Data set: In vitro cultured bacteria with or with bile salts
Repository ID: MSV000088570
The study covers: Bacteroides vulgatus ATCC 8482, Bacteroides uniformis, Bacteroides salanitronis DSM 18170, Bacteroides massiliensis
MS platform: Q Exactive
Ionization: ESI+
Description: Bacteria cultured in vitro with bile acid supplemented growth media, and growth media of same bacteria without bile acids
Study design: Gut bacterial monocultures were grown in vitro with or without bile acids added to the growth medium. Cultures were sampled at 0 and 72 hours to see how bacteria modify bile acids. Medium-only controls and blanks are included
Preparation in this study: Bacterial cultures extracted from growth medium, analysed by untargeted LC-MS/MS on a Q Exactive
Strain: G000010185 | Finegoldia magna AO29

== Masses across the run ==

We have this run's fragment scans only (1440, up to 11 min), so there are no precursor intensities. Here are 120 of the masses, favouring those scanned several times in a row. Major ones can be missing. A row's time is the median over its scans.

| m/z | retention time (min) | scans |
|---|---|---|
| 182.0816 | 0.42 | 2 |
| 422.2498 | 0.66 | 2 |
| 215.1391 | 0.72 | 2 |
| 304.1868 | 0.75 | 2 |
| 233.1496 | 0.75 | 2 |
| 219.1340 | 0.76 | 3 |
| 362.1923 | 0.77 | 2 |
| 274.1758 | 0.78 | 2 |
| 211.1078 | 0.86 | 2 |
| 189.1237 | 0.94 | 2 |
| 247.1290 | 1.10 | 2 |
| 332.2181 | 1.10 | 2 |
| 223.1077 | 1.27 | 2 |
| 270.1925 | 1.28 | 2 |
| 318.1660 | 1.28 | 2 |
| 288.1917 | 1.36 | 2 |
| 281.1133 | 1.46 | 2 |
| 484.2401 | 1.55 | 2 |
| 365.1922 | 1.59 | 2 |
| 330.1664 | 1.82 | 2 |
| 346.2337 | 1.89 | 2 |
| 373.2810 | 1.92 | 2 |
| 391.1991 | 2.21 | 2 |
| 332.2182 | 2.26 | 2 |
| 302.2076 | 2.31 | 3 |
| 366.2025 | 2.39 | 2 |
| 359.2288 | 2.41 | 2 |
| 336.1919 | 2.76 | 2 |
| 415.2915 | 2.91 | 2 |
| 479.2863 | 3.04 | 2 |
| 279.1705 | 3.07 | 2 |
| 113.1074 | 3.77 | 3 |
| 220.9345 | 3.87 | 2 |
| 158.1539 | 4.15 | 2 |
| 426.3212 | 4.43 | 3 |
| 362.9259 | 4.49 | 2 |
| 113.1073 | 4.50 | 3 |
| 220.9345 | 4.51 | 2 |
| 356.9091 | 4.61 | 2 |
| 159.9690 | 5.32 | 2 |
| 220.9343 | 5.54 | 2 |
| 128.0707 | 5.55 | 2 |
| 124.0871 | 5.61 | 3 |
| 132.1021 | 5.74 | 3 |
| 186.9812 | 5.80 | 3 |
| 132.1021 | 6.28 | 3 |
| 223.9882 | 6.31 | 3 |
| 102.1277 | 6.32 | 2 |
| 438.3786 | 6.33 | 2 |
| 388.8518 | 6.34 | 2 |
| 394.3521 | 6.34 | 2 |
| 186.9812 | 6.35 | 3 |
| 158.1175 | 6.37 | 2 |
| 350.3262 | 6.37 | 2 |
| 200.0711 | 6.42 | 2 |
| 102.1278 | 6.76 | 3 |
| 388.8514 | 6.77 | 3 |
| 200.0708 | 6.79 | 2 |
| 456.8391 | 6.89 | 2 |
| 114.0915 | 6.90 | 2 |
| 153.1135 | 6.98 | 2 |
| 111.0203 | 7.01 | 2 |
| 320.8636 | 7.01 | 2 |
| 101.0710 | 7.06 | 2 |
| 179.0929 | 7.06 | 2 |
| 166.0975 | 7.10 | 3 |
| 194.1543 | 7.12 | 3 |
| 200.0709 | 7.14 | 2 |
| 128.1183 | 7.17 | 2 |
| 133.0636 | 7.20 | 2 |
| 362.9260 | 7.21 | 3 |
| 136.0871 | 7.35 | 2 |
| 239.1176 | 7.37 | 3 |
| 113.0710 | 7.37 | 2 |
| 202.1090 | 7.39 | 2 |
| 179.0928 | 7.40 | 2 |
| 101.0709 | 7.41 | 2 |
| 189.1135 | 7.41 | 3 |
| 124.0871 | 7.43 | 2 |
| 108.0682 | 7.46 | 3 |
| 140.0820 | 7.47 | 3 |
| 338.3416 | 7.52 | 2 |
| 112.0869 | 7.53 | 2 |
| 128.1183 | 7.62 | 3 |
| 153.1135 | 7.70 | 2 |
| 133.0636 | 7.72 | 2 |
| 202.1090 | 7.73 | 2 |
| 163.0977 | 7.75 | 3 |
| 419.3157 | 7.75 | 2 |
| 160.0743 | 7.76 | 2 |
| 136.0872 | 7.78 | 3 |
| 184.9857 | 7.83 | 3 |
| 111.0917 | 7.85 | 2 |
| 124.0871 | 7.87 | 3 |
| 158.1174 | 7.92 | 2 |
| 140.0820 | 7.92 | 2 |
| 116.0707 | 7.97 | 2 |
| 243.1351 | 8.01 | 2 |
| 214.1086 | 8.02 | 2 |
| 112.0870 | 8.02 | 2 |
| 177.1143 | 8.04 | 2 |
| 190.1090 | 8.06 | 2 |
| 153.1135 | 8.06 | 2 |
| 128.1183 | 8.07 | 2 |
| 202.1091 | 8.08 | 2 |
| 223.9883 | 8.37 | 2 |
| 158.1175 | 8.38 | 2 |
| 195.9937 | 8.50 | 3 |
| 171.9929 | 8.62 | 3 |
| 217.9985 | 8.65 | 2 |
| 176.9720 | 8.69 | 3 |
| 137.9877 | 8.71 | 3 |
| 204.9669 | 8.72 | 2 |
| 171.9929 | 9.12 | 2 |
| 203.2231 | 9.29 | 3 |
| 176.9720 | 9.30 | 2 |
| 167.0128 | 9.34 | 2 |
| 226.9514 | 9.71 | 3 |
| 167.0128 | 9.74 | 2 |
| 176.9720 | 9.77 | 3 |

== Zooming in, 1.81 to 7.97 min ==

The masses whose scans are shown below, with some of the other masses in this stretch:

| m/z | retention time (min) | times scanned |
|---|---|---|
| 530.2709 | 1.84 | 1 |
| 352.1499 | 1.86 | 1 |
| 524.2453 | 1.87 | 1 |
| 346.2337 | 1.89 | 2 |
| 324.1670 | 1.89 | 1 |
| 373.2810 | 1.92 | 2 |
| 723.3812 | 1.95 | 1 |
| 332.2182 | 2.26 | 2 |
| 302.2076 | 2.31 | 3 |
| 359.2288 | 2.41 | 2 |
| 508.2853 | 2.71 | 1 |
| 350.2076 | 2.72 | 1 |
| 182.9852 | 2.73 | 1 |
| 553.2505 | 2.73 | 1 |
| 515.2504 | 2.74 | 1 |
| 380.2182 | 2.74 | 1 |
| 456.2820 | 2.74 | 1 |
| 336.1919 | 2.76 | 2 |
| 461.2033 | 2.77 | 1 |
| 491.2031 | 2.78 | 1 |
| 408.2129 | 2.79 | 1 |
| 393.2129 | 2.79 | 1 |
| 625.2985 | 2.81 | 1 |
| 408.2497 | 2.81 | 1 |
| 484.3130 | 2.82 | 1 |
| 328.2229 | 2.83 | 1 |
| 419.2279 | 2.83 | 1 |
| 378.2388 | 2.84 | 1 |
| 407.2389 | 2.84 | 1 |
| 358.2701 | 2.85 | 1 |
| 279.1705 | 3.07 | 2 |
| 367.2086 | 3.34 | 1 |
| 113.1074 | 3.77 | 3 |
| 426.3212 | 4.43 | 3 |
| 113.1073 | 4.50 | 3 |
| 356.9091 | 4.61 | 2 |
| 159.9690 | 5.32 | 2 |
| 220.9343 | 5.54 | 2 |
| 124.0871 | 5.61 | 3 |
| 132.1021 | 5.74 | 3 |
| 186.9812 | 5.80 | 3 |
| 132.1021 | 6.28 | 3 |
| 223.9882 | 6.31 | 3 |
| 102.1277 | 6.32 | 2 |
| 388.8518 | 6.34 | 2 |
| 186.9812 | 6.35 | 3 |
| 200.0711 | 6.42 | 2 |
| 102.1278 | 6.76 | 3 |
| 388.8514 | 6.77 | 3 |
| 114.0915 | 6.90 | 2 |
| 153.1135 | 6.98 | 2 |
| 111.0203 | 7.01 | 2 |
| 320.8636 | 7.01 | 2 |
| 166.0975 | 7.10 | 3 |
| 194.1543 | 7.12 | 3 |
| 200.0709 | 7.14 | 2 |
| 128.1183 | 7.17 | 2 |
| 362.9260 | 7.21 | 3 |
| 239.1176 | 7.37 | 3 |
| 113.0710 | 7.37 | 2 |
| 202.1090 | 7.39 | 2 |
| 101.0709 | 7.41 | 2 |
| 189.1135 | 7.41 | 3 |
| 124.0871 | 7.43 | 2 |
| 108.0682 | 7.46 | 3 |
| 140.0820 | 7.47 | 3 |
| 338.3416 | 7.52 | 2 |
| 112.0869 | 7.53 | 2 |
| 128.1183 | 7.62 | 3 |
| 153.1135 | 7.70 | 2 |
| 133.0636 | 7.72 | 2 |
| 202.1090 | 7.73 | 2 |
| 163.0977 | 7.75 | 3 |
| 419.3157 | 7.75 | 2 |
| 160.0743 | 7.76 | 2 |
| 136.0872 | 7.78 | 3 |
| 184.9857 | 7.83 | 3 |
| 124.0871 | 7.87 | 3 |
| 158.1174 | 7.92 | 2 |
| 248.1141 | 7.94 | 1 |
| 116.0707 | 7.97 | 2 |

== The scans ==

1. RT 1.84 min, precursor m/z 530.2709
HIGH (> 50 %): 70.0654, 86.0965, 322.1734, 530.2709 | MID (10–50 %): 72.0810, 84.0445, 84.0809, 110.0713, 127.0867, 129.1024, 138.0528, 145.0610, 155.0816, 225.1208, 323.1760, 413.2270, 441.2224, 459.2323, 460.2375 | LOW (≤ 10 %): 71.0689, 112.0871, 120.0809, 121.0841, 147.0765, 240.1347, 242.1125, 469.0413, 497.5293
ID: C23H37N7NaO6+; most likely C23H37N7O6 as [M+Na]+. No structure assigned. This ion alone may not settle the call. Confidence 0.80.
Annotated peaks: 70.0654: C4H8N+; 72.0810: C4H10N+; 84.0445: C4H6NO+; 84.0809: C5H10N+; 86.0965: C5H12N+; 110.0713: C5H8N3+; 112.0871: C5H10N3+; 120.0809: C8H10N+; 127.0867: C6H11N2O+; 129.1024: C6H13N2O+; 145.0610: C5H9N2O3+; 147.0765: C5H11N2O3+; 155.0816: C7H11N2O2+; 225.1208: C9H18N2NaO3+; 240.1347: C11H18N3O3+; 242.1125: C9H13N7Na+; 413.2270: C19H30N6NaO3+ (C4H7NO3 lost); 441.2224: C20H30N6NaO4+ (C3H7NO2 lost); 459.2323: C20H32N6NaO5+ (C3H5NO lost); 530.2709: C23H37N7NaO6+ (precursor)

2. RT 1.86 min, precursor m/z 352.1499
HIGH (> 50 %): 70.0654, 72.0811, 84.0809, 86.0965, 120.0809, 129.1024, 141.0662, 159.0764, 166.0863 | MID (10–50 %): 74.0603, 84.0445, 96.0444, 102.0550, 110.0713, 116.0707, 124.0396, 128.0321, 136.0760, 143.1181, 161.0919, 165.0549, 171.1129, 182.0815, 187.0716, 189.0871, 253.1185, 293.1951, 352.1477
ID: C16H22N3O6+; most likely C16H21N3O6 as [M+H]+. No structure assigned. Confidence 0.77.
Candidates for C16H21N3O6 [M+H]+, with the chance of each: Gly-Glu-Phe, NCC(=O)NC(CCC(=O)O)C(=O)NC(Cc1ccccc1)C(=O)O 10%; Glu-Gly-Phe, NC(CCC(=O)O)C(=O)NCC(=O)NC(Cc1ccccc1)C(=O)O 4%; not listed 86%
Annotated peaks: 70.0654: C4H8N+; 72.0811: C4H10N+; 74.0603: C3H8NO+; 84.0445: C4H6NO+; 84.0809: C5H10N+; 86.0965: C5H12N+; 96.0444: C5H6NO+; 102.0550: C4H8NO2+; 110.0713: C5H8N3+; 116.0707: C5H10NO2+; 120.0809: C8H10N+; 124.0396: C6H6NO2+; 129.1024: C6H13N2O+; 136.0760: C8H10NO+; 141.0662: C6H9N2O2+; 143.1181: C7H15N2O+; 159.0764: C6H11N2O3+ (C10H11NO3 lost); 161.0919: C6H13N2O3+ (C10H9NO3 lost); 165.0549: C9H9O3+ (C7H13N3O3 lost); 166.0863: C9H12NO2+ (C7H10N2O4 lost); 171.1129: C8H15N2O2+ (C8H7NO4 lost); 182.0815: C9H12NO3+ (C7H10N2O3 lost); 187.0716: C7H11N2O4+ (C9H11NO2 lost); 189.0871: C7H13N2O4+ (C9H9NO2 lost); 253.1185: C12H17N2O4+ (C4H5NO2 lost); 352.1477: C16H22N3O6+ (precursor)

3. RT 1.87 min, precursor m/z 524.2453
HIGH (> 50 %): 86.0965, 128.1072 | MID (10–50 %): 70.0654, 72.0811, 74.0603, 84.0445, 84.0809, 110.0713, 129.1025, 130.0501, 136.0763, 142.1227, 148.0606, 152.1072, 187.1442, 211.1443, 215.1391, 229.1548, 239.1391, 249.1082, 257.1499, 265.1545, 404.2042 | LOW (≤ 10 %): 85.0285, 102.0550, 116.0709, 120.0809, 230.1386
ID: Small ions: 152.1072 C9H14NO+, 148.0606 C5H10NO4+, 142.1227 C8H16NO+, 136.0763 C8H10NO+, 130.0501 C5H8NO3+, 129.1025 C6H13N2O+, 128.1072 C7H14NO+, 120.0809 C8H10N+, 116.0709 C5H10NO2+, 110.0713 C5H8N3+, 102.0550 C4H8NO2+, 86.0965 C5H12N+, 85.0285 C4H5O2+, 84.0809 C5H10N+, 84.0445 C4H6NO+, 74.0603 C3H8NO+, 72.0811 C4H10N+, 70.0654 C4H8N+. Possible markers: 136.0763 (tyrosine immonium), 110.0713 (histidine immonium), 86.0965 (leucine or isoleucine immonium). Candidate ion formulas, none certain: C21H38N3O12+, score 0.28.

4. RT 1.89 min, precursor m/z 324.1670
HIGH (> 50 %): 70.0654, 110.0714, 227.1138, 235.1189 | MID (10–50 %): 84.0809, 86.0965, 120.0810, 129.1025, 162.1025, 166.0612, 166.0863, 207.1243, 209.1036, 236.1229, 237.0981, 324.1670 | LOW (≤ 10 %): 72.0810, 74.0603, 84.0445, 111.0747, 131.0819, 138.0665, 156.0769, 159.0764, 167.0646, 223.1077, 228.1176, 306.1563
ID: C14H22N5O4+; most likely C14H21N5O4 as [M+H]+. No structure assigned. Confidence 0.72.
Candidates for C14H21N5O4 [M+H]+, with the chance of each: CC(NC(=O)C(Cc1cnc[nH]1)NC(=O)C1CCCN1)C(=O)O 6%; CC(NC(=O)C1CCCN1C(=O)C(N)Cc1cnc[nH]1)C(=O)O 5%; not listed 89%
Annotated peaks: 70.0654: C4H8N+; 72.0810: C4H10N+; 74.0603: C3H8NO+; 84.0445: C4H6NO+; 84.0809: C5H10N+; 86.0965: C5H12N+; 110.0714: C5H8N3+; 120.0810: C8H10N+; 129.1025: C6H13N2O+ (C8H9N3O3 lost); 131.0819: C5H11N2O2+ (C9H11N3O2 lost); 138.0665: C6H8N3O+ (C8H14N2O3 lost); 156.0769: C6H10N3O2+ (C8H12N2O2 lost); 159.0764: C6H11N2O3+ (C8H11N3O lost); 162.1025: C9H12N3+ (C5H10N2O4 lost); 166.0612: C7H8N3O2+ (C7H14N2O2 lost); 166.0863: C9H12NO2+ (C5H10N4O2 lost); 207.1243: C10H15N4O+ (C4H7NO3 lost); 209.1036: C9H13N4O2+ (C5H9NO2 lost); 227.1138: C9H15N4O3+ (C5H7NO lost); 235.1189: C11H15N4O2+ (C3H7NO2 lost); 237.0981: C10H13N4O3+ (C4H9NO lost); 306.1563: C14H20N5O3+ (H2O lost); 324.1670: C14H22N5O4+ (precursor)

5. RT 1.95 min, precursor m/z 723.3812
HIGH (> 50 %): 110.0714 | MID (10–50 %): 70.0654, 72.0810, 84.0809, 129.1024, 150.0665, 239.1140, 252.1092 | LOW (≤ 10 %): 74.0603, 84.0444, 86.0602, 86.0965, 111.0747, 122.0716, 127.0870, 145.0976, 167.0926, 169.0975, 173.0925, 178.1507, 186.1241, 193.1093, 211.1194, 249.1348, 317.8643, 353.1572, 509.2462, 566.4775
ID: Small ions: 173.0925 C7H13N2O3+, 167.0926 C7H11N4O+, 129.1024 C6H13N2O+, 122.0716 C6H8N3+, 110.0714 C5H8N3+, 86.0965 C5H12N+, 86.0602 C4H8NO+, 84.0809 C5H10N+, 84.0444 C4H6NO+, 74.0603 C3H8NO+, 72.0810 C4H10N+, 70.0654 C4H8N+. Possible markers: 110.0714 (histidine immonium), 84.0809 (lysine or pipecolate immonium), 70.0654 (proline immonium).

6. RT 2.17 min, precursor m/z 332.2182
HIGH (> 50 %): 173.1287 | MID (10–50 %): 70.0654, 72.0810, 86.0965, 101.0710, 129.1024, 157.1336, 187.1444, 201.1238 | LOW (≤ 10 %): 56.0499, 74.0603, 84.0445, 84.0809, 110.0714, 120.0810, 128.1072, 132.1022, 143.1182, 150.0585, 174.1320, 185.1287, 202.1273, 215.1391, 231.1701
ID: Level 3: related to the [M+H]+ ion of Thr-Ile, CCC(C)C(NC(=O)C(N)C(C)O)C(=O)O, with +C5H9NO (+99.0684 Da). 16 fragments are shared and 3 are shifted. Formula C15H29N3O5, [M+H]+. The link is tentative.
Annotated peaks: 56.0499: C3H6N+; 70.0654: C4H8N+; 72.0810: C4H10N+; 74.0603: C3H8NO+; 84.0445: C4H6NO+; 84.0809: C5H10N+; 86.0965: C5H12N+; 101.0710: C4H9N2O+; 110.0714: C5H8N3+; 120.0810: C8H10N+; 129.1024: C6H13N2O+; 132.1022: C6H14NO2+; 143.1182: C7H15N2O+ (C8H15NO4 lost); 157.1336: C8H17N2O+ (C7H13NO4 lost); 173.1287: C8H17N2O2+ (C7H13NO3 lost); 187.1444: C9H19N2O2+ (C6H11NO3 lost); 201.1238: C9H17N2O3+ (C6H13NO2 lost); 215.1391: C10H19N2O3+ (C5H11NO2 lost); 231.1701: C11H23N2O3+ (C4H7NO2 lost)

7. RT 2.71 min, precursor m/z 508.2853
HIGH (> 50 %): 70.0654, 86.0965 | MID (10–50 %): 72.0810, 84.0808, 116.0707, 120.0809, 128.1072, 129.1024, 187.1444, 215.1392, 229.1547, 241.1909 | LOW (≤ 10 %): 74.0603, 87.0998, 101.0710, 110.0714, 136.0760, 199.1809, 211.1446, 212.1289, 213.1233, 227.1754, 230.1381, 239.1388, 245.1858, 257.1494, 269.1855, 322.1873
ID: Best ion formula, uncertain: C22H42N3O10+. This ion alone may not settle the call. Confidence 0.58.
Annotated peaks: 70.0654: C4H8N+; 72.0810: C4H10N+; 74.0603: C3H8NO+; 84.0808: C5H10N+; 86.0965: C5H12N+; 101.0710: C4H9N2O+; 110.0714: C5H8N3+; 116.0707: C5H10NO2+; 120.0809: C8H10N+; 128.1072: C7H14NO+; 129.1024: C6H13N2O+; 136.0760: C8H10NO+; 187.1444: C9H19N2O2+; 199.1809: C11H23N2O+; 211.1446: C11H19N2O2+; 212.1289: C11H18NO3+; 213.1233: C10H17N2O3+; 215.1392: C10H19N2O3+; 227.1754: C12H23N2O2+; 229.1547: C11H21N2O3+; 230.1381: C11H20NO4+; 239.1388: C12H19N2O3+; 241.1909: C13H25N2O2+; 245.1858: C12H25N2O3+; 257.1494: C12H21N2O4+; 269.1855: C14H25N2O3+; 322.1873: C14H28NO7+ (C8H14N2O3 lost)

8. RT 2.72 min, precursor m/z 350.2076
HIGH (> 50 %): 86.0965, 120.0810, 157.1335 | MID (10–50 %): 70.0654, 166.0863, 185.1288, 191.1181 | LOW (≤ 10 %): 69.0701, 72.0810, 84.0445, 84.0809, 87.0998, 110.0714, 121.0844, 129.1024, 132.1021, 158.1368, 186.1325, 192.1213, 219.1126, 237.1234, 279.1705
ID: C18H28N3O4+; most likely C18H27N3O4 as [M+H]+. No structure assigned. Confidence 0.97.
Candidates for C18H27N3O4 [M+H]+, with the chance of each: Ala-Phe-Leu, CC(C)CC(NC(=O)C(Cc1ccccc1)NC(=O)C(C)N)C(=O)O 16%; Ala-Phe-Ile, CCC(C)C(NC(=O)C(Cc1ccccc1)NC(=O)C(C)N)C(=O)O 12%; not listed 72%
Annotated peaks: 70.0654: C4H8N+; 72.0810: C4H10N+; 84.0809: C5H10N+; 86.0965: C5H12N+; 120.0810: C8H10N+; 129.1024: C6H13N2O+; 157.1335: C8H17N2O+ (C10H11NO3 lost); 166.0863: C9H12NO2+ (C9H16N2O2 lost); 185.1288: C9H17N2O2+ (C9H11NO2 lost); 191.1181: C11H15N2O+ (C7H13NO3 lost); 219.1126: C12H15N2O2+ (C6H13NO2 lost); 237.1234: C12H17N2O3+ (C6H11NO lost)

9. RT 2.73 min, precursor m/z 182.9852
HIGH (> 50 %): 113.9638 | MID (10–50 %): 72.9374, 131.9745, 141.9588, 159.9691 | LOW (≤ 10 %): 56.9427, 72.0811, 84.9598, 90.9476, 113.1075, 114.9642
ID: Likely inorganic or metal-containing ion. Confidence 0.80.

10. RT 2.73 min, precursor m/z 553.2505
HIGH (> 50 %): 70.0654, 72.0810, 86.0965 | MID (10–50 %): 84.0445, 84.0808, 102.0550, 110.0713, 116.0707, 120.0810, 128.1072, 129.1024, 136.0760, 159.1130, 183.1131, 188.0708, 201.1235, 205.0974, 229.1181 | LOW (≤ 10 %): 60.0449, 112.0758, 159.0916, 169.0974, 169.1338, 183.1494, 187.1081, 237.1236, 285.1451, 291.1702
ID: Small ions: 169.1338 C9H17N2O+, 169.0974 C8H13N2O2+, 159.1130 C7H15N2O2+, 159.0916 C10H11N2+, 136.0760 C8H10NO+, 129.1024 C6H13N2O+, 128.1072 C7H14NO+, 120.0810 C8H10N+, 116.0707 C5H10NO2+, 112.0758 C6H10NO+, 110.0713 C5H8N3+, 102.0550 C4H8NO2+, 86.0965 C5H12N+, 84.0808 C5H10N+, 84.0445 C4H6NO+, 72.0810 C4H10N+, 70.0654 C4H8N+, 60.0449 C2H6NO+. Possible markers: 136.0760 (tyrosine immonium), 120.0810 (phenylalanine immonium), 110.0713 (histidine immonium). Candidate ion formulas, none certain: C25H37N4O10+, score 0.30.

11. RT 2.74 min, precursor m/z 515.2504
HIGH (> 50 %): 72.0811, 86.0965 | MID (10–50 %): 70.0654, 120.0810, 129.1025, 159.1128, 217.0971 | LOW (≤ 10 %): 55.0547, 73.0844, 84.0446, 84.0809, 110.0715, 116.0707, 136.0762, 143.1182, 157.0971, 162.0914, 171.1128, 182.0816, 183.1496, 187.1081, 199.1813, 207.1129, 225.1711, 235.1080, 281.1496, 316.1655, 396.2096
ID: Small ions: 159.1128 C7H15N2O2+, 136.0762 C8H10NO+, 129.1025 C6H13N2O+, 120.0810 C8H10N+, 110.0715 C5H8N3+, 86.0965 C5H12N+, 84.0809 C5H10N+, 72.0811 C4H10N+, 70.0654 C4H8N+. Possible markers: 120.0810 (phenylalanine immonium), 86.0965 (leucine or isoleucine immonium), 70.0654 (proline immonium). Candidate ion formulas, none certain: C26H35N4O7+, score 0.32.

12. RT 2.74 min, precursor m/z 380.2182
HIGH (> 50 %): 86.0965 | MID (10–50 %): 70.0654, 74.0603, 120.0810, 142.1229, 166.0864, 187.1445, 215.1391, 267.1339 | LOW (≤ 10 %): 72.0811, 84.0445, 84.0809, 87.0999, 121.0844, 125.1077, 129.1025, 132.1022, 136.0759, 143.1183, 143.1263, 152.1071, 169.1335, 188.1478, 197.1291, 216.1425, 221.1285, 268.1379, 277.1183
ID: Tentatively Ile-Thr-Phe, CCC(C)C(N)C(=O)NC(C(=O)NC(Cc1ccccc1)C(=O)O)C(C)O or a related isomer (C19H29N3O5, [M+H]+). Confidence 0.56. Class: Polypeptides.
Annotated peaks: 70.0654: C4H8N+; 72.0811: C4H10N+; 74.0603: C3H8NO+; 84.0809: C5H10N+; 86.0965: C5H12N+; 120.0810: C8H10N+; 125.1077: C7H13N2+; 129.1025: C6H13N2O+; 142.1229: C8H16NO+; 143.1183: C7H15N2O+; 152.1071: C9H14NO+; 166.0864: C9H12NO2+; 169.1335: C9H17N2O+; 187.1445: C9H19N2O2+ (C10H11NO3 lost); 215.1391: C10H19N2O3+ (C9H11NO2 lost); 221.1285: C12H17N2O2+ (C7H13NO3 lost); 267.1339: C13H19N2O4+ (C6H11NO lost)

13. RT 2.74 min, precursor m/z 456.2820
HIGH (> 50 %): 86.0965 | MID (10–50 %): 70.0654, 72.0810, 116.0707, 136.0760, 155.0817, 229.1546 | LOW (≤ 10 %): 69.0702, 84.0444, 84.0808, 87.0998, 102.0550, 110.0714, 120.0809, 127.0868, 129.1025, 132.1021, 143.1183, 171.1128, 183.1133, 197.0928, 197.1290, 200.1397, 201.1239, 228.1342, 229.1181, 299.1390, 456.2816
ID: C21H38N5O6+; most likely C21H37N5O6 as [M+H]+. No structure assigned. Confidence 0.81.
Annotated peaks: 69.0702: C5H9+; 70.0654: C4H8N+; 72.0810: C4H10N+; 84.0808: C5H10N+; 86.0965: C5H12N+; 116.0707: C5H10NO2+; 120.0809: C8H10N+; 129.1025: C6H13N2O+; 132.1021: C6H14NO2+; 136.0760: C8H10NO+; 143.1183: C7H15N2O+; 155.0817: C7H11N2O2+; 183.1133: C9H15N2O2+; 228.1342: C10H18N3O3+; 229.1546: C11H21N2O3+; 456.2816: C21H38N5O6+ (precursor)

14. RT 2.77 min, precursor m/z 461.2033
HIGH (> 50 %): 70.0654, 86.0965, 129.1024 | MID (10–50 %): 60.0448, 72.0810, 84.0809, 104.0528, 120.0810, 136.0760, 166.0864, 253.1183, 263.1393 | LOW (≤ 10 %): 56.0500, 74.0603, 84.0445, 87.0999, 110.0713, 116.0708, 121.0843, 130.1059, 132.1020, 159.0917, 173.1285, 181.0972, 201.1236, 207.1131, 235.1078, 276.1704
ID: C22H29N4O7+; most likely C22H28N4O7 as [M+H]+. No structure assigned. Confidence 0.77.
Annotated peaks: 56.0500: C3H6N+; 60.0448: C2H6NO+; 70.0654: C4H8N+; 72.0810: C4H10N+; 74.0603: C3H8NO+; 84.0445: C4H6NO+; 84.0809: C5H10N+; 86.0965: C5H12N+; 110.0713: C5H8N3+; 116.0708: C5H10NO2+; 120.0810: C8H10N+; 129.1024: C6H13N2O+; 132.1020: C6H14NO2+; 136.0760: C8H10NO+; 159.0917: C10H11N2+; 166.0864: C9H12NO2+; 173.1285: C8H17N2O2+; 181.0972: C9H13N2O2+; 201.1236: C9H17N2O3+; 207.1131: C11H15N2O2+; 235.1078: C12H15N2O3+; 253.1183: C12H17N2O4+; 263.1393: C14H19N2O3+ (C8H10N2O4 lost); 276.1704: C15H22N3O2+ (C7H7NO5 lost)

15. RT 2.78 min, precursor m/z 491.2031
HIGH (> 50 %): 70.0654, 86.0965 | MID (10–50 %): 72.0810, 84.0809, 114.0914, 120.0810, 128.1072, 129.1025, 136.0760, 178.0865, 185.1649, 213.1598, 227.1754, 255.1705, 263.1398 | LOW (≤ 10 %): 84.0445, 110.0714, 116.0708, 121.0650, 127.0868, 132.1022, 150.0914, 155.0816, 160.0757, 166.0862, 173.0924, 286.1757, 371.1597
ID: Small ions: 173.0924 C7H13N2O3+, 155.0816 C7H11N2O2+, 150.0914 C9H12NO+, 136.0760 C8H10NO+, 132.1022 C6H14NO2+, 129.1025 C6H13N2O+, 128.1072 C7H14NO+, 127.0868 C6H11N2O+, 121.0650 C8H9O+, 120.0810 C8H10N+, 116.0708 C5H10NO2+, 114.0914 C6H12NO+, 110.0714 C5H8N3+, 86.0965 C5H12N+, 84.0809 C5H10N+, 84.0445 C4H6NO+, 72.0810 C4H10N+, 70.0654 C4H8N+. Possible markers: 136.0760 (tyrosine immonium), 120.0810 (phenylalanine immonium), 86.0965 (leucine or isoleucine immonium). Candidate ion formulas, none certain: C24H31N2O9+, score 0.27; C25H35N2O4S2+, score 0.15.

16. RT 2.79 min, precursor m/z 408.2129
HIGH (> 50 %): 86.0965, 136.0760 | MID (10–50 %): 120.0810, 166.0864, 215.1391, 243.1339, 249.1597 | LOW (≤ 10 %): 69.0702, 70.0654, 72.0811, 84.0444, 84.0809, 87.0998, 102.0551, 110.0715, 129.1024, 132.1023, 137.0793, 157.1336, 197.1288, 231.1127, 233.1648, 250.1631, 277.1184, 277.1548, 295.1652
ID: C20H30N3O6+; most likely C20H29N3O6 as [M+H]+. No structure assigned. Confidence 0.96.
Candidates for C20H29N3O6 [M+H]+, with the chance of each: Glu-Phe-Ile, CCC(C)C(NC(=O)C(Cc1ccccc1)NC(=O)C(N)CCC(=O)O)C(=O)O 10%; Glu-Ile-Phe, CCC(C)C(NC(=O)C(N)CCC(=O)O)C(=O)NC(Cc1ccccc1)C(=O)O 7%; not listed 83%
Annotated peaks: 70.0654: C4H8N+; 86.0965: C5H12N+; 102.0551: C4H8NO2+; 120.0810: C8H10N+; 136.0760: C8H10NO+; 166.0864: C9H12NO2+; 215.1391: C10H19N2O3+ (C10H11NO3 lost); 243.1339: C11H19N2O4+ (C9H11NO2 lost); 249.1597: C14H21N2O2+ (C6H9NO4 lost); 277.1184: C14H17N2O4+ (C6H13NO2 lost); 277.1548: C15H21N2O3+ (C5H9NO3 lost); 295.1652: C15H23N2O4+ (C5H7NO2 lost)

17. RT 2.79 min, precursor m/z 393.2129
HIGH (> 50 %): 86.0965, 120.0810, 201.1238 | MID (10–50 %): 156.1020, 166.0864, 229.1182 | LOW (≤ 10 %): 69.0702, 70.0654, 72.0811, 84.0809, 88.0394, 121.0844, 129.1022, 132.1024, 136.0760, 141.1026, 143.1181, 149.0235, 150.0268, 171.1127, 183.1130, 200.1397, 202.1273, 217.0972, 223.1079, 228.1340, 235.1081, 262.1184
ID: Tentatively Asn-Ile-Phe, CCC(C)C(NC(=O)C(N)CC(N)=O)C(=O)NC(Cc1ccccc1)C(=O)O or a related isomer (C19H28N4O5, [M+H]+). Confidence 0.51. Class: Polypeptides.
Annotated peaks: 70.0654: C4H8N+; 72.0811: C4H10N+; 86.0965: C5H12N+; 120.0810: C8H10N+; 136.0760: C8H10NO+; 141.1026: C7H13N2O+; 143.1181: C7H15N2O+; 149.0235: C8H5O3+; 156.1020: C8H14NO2+; 166.0864: C9H12NO2+; 183.1130: C9H15N2O2+; 200.1397: C9H18N3O2+ (C10H11NO3 lost); 201.1238: C9H17N2O3+ (C10H12N2O2 lost); 217.0972: C12H13N2O2+ (C7H16N2O3 lost); 223.1079: C11H15N2O3+ (C8H14N2O2 lost); 229.1182: C10H17N2O4+ (C9H12N2O lost); 262.1184: C13H16N3O3+ (C6H13NO2 lost)

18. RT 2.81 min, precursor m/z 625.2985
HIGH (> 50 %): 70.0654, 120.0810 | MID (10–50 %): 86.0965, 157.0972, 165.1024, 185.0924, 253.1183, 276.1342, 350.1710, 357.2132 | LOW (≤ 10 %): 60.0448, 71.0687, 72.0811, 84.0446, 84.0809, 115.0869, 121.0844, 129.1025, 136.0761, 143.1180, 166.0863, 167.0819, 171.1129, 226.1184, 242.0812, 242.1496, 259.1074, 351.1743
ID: Tentatively NC(=O)CCC(NC(=O)C(N)Cc1ccccc1)C(=O)N1CCCC1C(=O)NC(CO)C(=O)NC(Cc1ccccc1)C(=O)O or a related isomer (C31H40N6O8, [M+H]+). Confidence 0.60. Class: Carboxylic acids and derivatives.
Annotated peaks: 70.0654: C4H8N+; 72.0811: C4H10N+; 86.0965: C5H12N+; 120.0810: C8H10N+; 143.1180: C7H15N2O+; 157.0972: C7H13N2O2+; 165.1024: C9H13N2O+; 166.0863: C9H12NO2+; 185.0924: C8H13N2O3+; 226.1184: C10H16N3O3+; 253.1183: C12H17N2O4+; 259.1074: C14H15N2O3+; 276.1342: C14H18N3O3+; 350.1710: C17H24N3O5+; 357.2132: C16H29N4O5+

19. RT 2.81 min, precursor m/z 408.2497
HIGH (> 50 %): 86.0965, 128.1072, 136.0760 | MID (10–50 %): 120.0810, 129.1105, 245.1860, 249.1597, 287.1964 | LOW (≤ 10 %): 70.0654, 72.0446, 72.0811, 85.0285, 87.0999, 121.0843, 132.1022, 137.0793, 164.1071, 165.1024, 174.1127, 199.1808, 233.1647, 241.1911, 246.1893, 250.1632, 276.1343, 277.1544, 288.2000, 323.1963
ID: Tentatively Tyr-Leu-Ile, CCC(C)C(NC(=O)C(CC(C)C)NC(=O)C(N)Cc1ccc(O)cc1)C(=O)O or a related isomer (C21H33N3O5, [M+H]+). Confidence 0.51.
Annotated peaks: 70.0654: C4H8N+; 86.0965: C5H12N+; 120.0810: C8H10N+; 128.1072: C7H14NO+; 132.1022: C6H14NO2+; 136.0760: C8H10NO+; 165.1024: C9H13N2O+; 241.1911: C13H25N2O2+ (C8H9NO3 lost); 245.1860: C12H25N2O3+ (C9H9NO2 lost); 249.1597: C14H21N2O2+ (C7H13NO3 lost); 277.1544: C15H21N2O3+ (C6H13NO2 lost); 287.1964: C14H27N2O4+ (C7H7NO lost); 323.1963: C17H27N2O4+ (C4H7NO lost)

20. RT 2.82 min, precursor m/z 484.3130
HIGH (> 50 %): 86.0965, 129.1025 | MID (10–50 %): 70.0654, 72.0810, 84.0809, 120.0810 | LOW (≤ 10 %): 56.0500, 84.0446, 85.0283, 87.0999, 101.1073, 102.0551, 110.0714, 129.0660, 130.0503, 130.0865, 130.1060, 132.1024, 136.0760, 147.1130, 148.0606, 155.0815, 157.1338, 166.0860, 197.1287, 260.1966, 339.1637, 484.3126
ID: C23H42N5O6+; most likely C23H41N5O6 as [M+H]+. No structure assigned. Confidence 0.85.
Annotated peaks: 70.0654: C4H8N+; 72.0810: C4H10N+; 84.0446: C4H6NO+; 84.0809: C5H10N+; 86.0965: C5H12N+; 110.0714: C5H8N3+; 120.0810: C8H10N+; 129.1025: C6H13N2O+; 130.0503: C5H8NO3+; 132.1024: C6H14NO2+; 136.0760: C8H10NO+; 147.1130: C6H15N2O2+; 148.0606: C5H10NO4+; 197.1287: C10H17N2O2+; 260.1966: C12H26N3O3+; 484.3126: C23H42N5O6+ (precursor)

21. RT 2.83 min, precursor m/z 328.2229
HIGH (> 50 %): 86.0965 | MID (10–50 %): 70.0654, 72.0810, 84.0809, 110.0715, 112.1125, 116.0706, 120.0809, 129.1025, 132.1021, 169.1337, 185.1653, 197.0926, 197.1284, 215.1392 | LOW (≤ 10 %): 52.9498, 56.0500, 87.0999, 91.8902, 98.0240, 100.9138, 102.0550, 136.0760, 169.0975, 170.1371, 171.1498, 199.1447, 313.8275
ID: C16H30N3O4+; most likely C16H29N3O4 as [M+H]+. No structure assigned. Confidence 0.82. Class: Carboxylic acids and derivatives.
Annotated peaks: 56.0500: C3H6N+; 70.0654: C4H8N+; 72.0810: C4H10N+; 84.0809: C5H10N+; 86.0965: C5H12N+; 110.0715: C5H8N3+; 112.1125: C7H14N+; 116.0706: C5H10NO2+; 120.0809: C8H10N+; 129.1025: C6H13N2O+ (C10H17NO3 lost); 132.1021: C6H14NO2+ (C10H16N2O2 lost); 136.0760: C8H10NO+ (C8H20N2O3 lost); 169.0975: C8H13N2O2+ (C8H17NO2 lost); 169.1337: C9H17N2O+ (C7H13NO3 lost); 171.1498: C9H19N2O+ (C7H11NO3 lost); 185.1653: C10H21N2O+ (C6H9NO3 lost); 197.0926: C9H13N2O3+ (C7H17NO lost); 197.1284: C10H17N2O2+ (C6H13NO2 lost); 199.1447: C10H19N2O2+ (C6H11NO2 lost); 215.1392: C10H19N2O3+ (C6H11NO lost)

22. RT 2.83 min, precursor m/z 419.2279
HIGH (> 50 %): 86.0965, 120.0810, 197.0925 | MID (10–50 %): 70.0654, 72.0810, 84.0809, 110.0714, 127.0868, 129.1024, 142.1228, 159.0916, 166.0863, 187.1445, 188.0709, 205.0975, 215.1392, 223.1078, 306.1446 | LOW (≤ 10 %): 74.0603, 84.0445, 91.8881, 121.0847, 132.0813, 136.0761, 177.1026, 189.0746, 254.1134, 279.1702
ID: Tentatively CCC(C)C(N)C(=O)NC(C(=O)NC(Cc1c[nH]c2ccccc12)C(=O)O)C(C)O or a related isomer (C21H30N4O5, [M+H]+). Confidence 0.52. Class: Polypeptides.
Candidates for C21H30N4O5 [M+H]+, with the chance of each: CCC(C)C(N)C(=O)NC(C(=O)NC(Cc1c[nH]c2ccccc12)C(=O)O)C(C)O 34%; CCC(C)C(NC(=O)C(N)C(C)O)C(=O)NC(Cc1c[nH]c2ccccc12)C(=O)O 3%; not listed 63%
Annotated peaks: 70.0654: C4H8N+; 72.0810: C4H10N+; 74.0603: C3H8NO+; 84.0445: C4H6NO+; 84.0809: C5H10N+; 86.0965: C5H12N+; 110.0714: C5H8N3+; 120.0810: C8H10N+; 127.0868: C6H11N2O+; 129.1024: C6H13N2O+; 132.0813: C9H10N+; 136.0761: C8H10NO+; 142.1228: C8H16NO+; 159.0916: C10H11N2+; 166.0863: C9H12NO2+; 177.1026: C10H13N2O+; 187.1445: C9H19N2O2+; 188.0709: C11H10NO2+; 197.0925: C9H13N2O3+; 205.0975: C11H13N2O2+; 215.1392: C10H19N2O3+; 223.1078: C11H15N2O3+ (C10H16N2O2 lost); 254.1134: C11H16N3O4+ (C10H15NO lost); 279.1702: C15H23N2O3+ (C6H8N2O2 lost); 306.1446: C15H20N3O4+ (C6H11NO lost)

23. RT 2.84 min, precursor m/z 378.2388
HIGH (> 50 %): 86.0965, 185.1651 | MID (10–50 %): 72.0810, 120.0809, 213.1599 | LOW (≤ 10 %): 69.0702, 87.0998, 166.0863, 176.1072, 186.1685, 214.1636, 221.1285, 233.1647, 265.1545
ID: C20H32N3O4+; most likely C20H31N3O4 as [M+H]+. No structure assigned. Confidence 0.99.
Candidates for C20H31N3O4 [M+H]+, with the chance of each: Val-Leu-Phe, CC(C)CC(NC(=O)C(N)C(C)C)C(=O)NC(Cc1ccccc1)C(=O)O 19%; Val-Ile-Phe, CCC(C)C(NC(=O)C(N)C(C)C)C(=O)NC(Cc1ccccc1)C(=O)O 8%; not listed 73%
Annotated peaks: 72.0810: C4H10N+; 86.0965: C5H12N+; 120.0809: C8H10N+; 166.0863: C9H12NO2+; 185.1651: C10H21N2O+ (C10H11NO3 lost); 213.1599: C11H21N2O2+ (C9H11NO2 lost); 233.1647: C14H21N2O+ (C6H11NO3 lost); 265.1545: C14H21N2O3+ (C6H11NO lost)

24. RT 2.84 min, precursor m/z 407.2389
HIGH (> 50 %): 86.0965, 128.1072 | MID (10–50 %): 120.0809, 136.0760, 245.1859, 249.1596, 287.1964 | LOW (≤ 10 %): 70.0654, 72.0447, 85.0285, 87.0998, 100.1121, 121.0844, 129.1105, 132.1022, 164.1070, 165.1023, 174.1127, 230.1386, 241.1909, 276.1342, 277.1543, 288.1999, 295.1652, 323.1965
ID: Precursor loses C6H10O5 to 245.1859. Candidate ion formulas, none certain: C18H35N2O8+, score 0.57. If C18H35N2O8+: assigned product ions: 323.1965 C17H27N2O4+, 287.1964 C14H27N2O4+, 245.1859 C12H25N2O3+, 241.1909 C13H25N2O2+, 174.1127 C8H16NO3+, 165.1023 C9H13N2O+, 136.0760 C8H10NO+, 132.1022 C6H14NO2+, 128.1072 C7H14NO+, 120.0809 C8H10N+, 86.0965 C5H12N+.

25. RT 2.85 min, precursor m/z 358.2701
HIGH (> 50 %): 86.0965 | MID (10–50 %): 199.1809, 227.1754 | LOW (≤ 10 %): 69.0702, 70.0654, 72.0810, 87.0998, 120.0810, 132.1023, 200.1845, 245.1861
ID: C18H36N3O4+; most likely C18H35N3O4 as [M+H]+. No structure assigned. Confidence 0.99.
Candidates for C18H35N3O4 [M+H]+, with the chance of each: Leu-leu-leu, CC(C)CC(N)C(=O)NC(CC(C)C)C(=O)NC(CC(C)C)C(=O)O 15%; Ile-Ile-Ile, CCC(C)C(N)C(=O)NC(C(=O)NC(C(=O)O)C(C)CC)C(C)CC 4%; not listed 81%
Annotated peaks: 86.0965: C5H12N+; 199.1809: C11H23N2O+ (C7H13NO3 lost); 227.1754: C12H23N2O2+ (C6H13NO2 lost); 245.1861: C12H25N2O3+ (C6H11NO lost)

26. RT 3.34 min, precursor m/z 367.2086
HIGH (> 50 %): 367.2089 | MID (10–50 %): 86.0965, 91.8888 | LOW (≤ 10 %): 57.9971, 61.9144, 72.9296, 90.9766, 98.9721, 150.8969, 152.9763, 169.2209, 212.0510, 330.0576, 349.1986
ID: Precursor loses H2O to 349.1986. Small ions: 86.0965 C5H12N+. Possible markers: 86.0965 (leucine or isoleucine immonium).

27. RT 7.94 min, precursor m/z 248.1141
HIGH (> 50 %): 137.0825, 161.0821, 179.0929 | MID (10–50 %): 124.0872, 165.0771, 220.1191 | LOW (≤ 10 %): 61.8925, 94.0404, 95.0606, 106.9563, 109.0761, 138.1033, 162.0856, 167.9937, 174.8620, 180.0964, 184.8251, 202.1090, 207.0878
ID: Best ion formula, uncertain: C11H14N5O2+. Confidence 0.61.
Annotated peaks: 95.0606: C5H7N2+ (C6H7N3O2 lost); 124.0872: C6H10N3+ (C5H4N2O2 lost); 137.0825: C6H9N4+ (C5H5NO2 lost); 161.0821: C8H9N4+ (C3H5NO2 lost); 165.0771: C7H9N4O+ (C4H5NO lost); 179.0929: C8H11N4O+ (C3H3NO lost); 202.1090: C10H12N5+ (CH2O2 lost); 207.0878: C9H11N4O2+ (C2H3N lost); 220.1191: C10H14N5O+ (CO lost)

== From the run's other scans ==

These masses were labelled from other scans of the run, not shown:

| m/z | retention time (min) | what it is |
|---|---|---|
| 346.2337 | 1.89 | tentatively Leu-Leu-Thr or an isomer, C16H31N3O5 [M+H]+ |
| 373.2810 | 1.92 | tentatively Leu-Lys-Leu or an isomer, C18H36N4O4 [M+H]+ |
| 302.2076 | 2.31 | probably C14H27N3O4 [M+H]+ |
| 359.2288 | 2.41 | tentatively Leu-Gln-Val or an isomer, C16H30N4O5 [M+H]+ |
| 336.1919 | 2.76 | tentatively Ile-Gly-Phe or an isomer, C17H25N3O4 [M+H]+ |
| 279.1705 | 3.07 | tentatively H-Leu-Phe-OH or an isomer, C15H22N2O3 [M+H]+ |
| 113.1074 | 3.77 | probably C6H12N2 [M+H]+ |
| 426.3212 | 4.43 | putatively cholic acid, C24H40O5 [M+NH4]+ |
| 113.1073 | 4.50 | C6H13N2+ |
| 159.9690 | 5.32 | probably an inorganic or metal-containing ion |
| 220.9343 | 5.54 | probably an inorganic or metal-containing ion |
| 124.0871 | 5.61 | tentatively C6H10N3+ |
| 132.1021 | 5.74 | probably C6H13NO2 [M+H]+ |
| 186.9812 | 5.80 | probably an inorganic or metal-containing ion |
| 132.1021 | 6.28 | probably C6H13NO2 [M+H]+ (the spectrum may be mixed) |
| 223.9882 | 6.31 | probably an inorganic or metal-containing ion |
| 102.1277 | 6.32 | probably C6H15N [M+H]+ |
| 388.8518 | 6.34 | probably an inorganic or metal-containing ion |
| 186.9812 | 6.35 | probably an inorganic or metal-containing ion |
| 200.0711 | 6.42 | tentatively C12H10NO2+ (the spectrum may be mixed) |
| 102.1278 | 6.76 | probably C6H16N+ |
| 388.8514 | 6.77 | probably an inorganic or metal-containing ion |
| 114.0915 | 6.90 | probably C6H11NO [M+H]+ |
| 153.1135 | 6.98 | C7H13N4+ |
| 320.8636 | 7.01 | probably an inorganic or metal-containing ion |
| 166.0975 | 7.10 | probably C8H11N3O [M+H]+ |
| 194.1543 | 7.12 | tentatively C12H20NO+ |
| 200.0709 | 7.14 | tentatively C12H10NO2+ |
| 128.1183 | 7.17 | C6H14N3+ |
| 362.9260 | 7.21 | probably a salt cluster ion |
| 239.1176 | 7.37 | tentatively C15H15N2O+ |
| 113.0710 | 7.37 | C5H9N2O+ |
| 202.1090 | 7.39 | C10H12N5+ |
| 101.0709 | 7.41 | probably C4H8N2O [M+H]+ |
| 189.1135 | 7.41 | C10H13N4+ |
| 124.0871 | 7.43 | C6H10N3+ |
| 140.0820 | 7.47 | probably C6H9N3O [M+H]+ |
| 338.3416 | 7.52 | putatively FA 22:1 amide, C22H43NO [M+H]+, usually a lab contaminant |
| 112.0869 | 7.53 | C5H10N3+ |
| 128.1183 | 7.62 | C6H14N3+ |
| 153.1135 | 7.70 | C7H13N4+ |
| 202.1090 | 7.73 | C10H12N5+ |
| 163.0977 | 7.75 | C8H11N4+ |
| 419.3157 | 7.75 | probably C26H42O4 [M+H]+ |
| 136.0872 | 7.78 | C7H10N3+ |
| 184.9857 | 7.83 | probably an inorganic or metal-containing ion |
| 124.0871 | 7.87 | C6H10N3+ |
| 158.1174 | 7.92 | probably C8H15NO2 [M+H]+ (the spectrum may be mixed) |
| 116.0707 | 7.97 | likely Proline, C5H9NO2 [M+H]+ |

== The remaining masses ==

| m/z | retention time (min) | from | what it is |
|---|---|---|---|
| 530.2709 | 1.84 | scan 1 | probably C23H37N7O6 [M+Na]+ |
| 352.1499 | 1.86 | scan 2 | probably C16H21N3O6 [M+H]+ |
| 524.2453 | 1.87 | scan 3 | unknown |
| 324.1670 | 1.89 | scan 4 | probably C14H21N5O4 [M+H]+ |
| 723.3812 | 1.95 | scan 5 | unknown |
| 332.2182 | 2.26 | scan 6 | probably C15H29N3O5 [M+H]+ |
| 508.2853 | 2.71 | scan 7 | tentatively C22H42N3O10+ |
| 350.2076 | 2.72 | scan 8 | probably C18H27N3O4 [M+H]+ |
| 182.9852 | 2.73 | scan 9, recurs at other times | probably an inorganic or metal-containing ion (perhaps background, or a peak's tail) |
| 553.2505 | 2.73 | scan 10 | unknown |
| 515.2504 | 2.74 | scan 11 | unknown |
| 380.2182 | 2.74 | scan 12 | tentatively Ile-Thr-Phe or an isomer, C19H29N3O5 [M+H]+ |
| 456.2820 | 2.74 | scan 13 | probably C21H37N5O6 [M+H]+ |
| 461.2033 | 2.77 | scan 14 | probably C22H28N4O7 [M+H]+ |
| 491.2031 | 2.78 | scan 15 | unknown |
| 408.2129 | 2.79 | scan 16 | probably C20H29N3O6 [M+H]+ |
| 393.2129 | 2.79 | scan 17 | tentatively Asn-Ile-Phe or an isomer, C19H28N4O5 [M+H]+ |
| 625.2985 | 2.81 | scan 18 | tentatively NC(=O)CCC(NC(=O)C(N)Cc1ccccc1)C(=O)N1CCCC1C(=O)NC(CO)C(=O)NC(Cc1ccccc1)C(=O)O or an isomer, C31H40N6O8 [M+H]+ |
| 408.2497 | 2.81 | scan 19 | tentatively Tyr-Leu-Ile or an isomer, C21H33N3O5 [M+H]+ |
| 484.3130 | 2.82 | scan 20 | probably C23H41N5O6 [M+H]+ |
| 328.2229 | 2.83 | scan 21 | probably C16H29N3O4 [M+H]+ |
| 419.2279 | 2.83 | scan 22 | tentatively CCC(C)C(N)C(=O)NC(C(=O)NC(Cc1c[nH]c2ccccc12)C(=O)O)C(C)O or an isomer, C21H30N4O5 [M+H]+ |
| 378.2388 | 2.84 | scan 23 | probably C20H31N3O4 [M+H]+ |
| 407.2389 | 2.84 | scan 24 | unknown |
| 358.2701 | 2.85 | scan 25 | probably C18H35N3O4 [M+H]+ |
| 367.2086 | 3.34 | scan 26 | unknown |
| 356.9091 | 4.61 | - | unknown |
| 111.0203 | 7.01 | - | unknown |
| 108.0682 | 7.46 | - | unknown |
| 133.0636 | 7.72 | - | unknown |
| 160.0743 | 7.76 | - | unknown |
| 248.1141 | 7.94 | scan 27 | tentatively C11H14N5O2+ |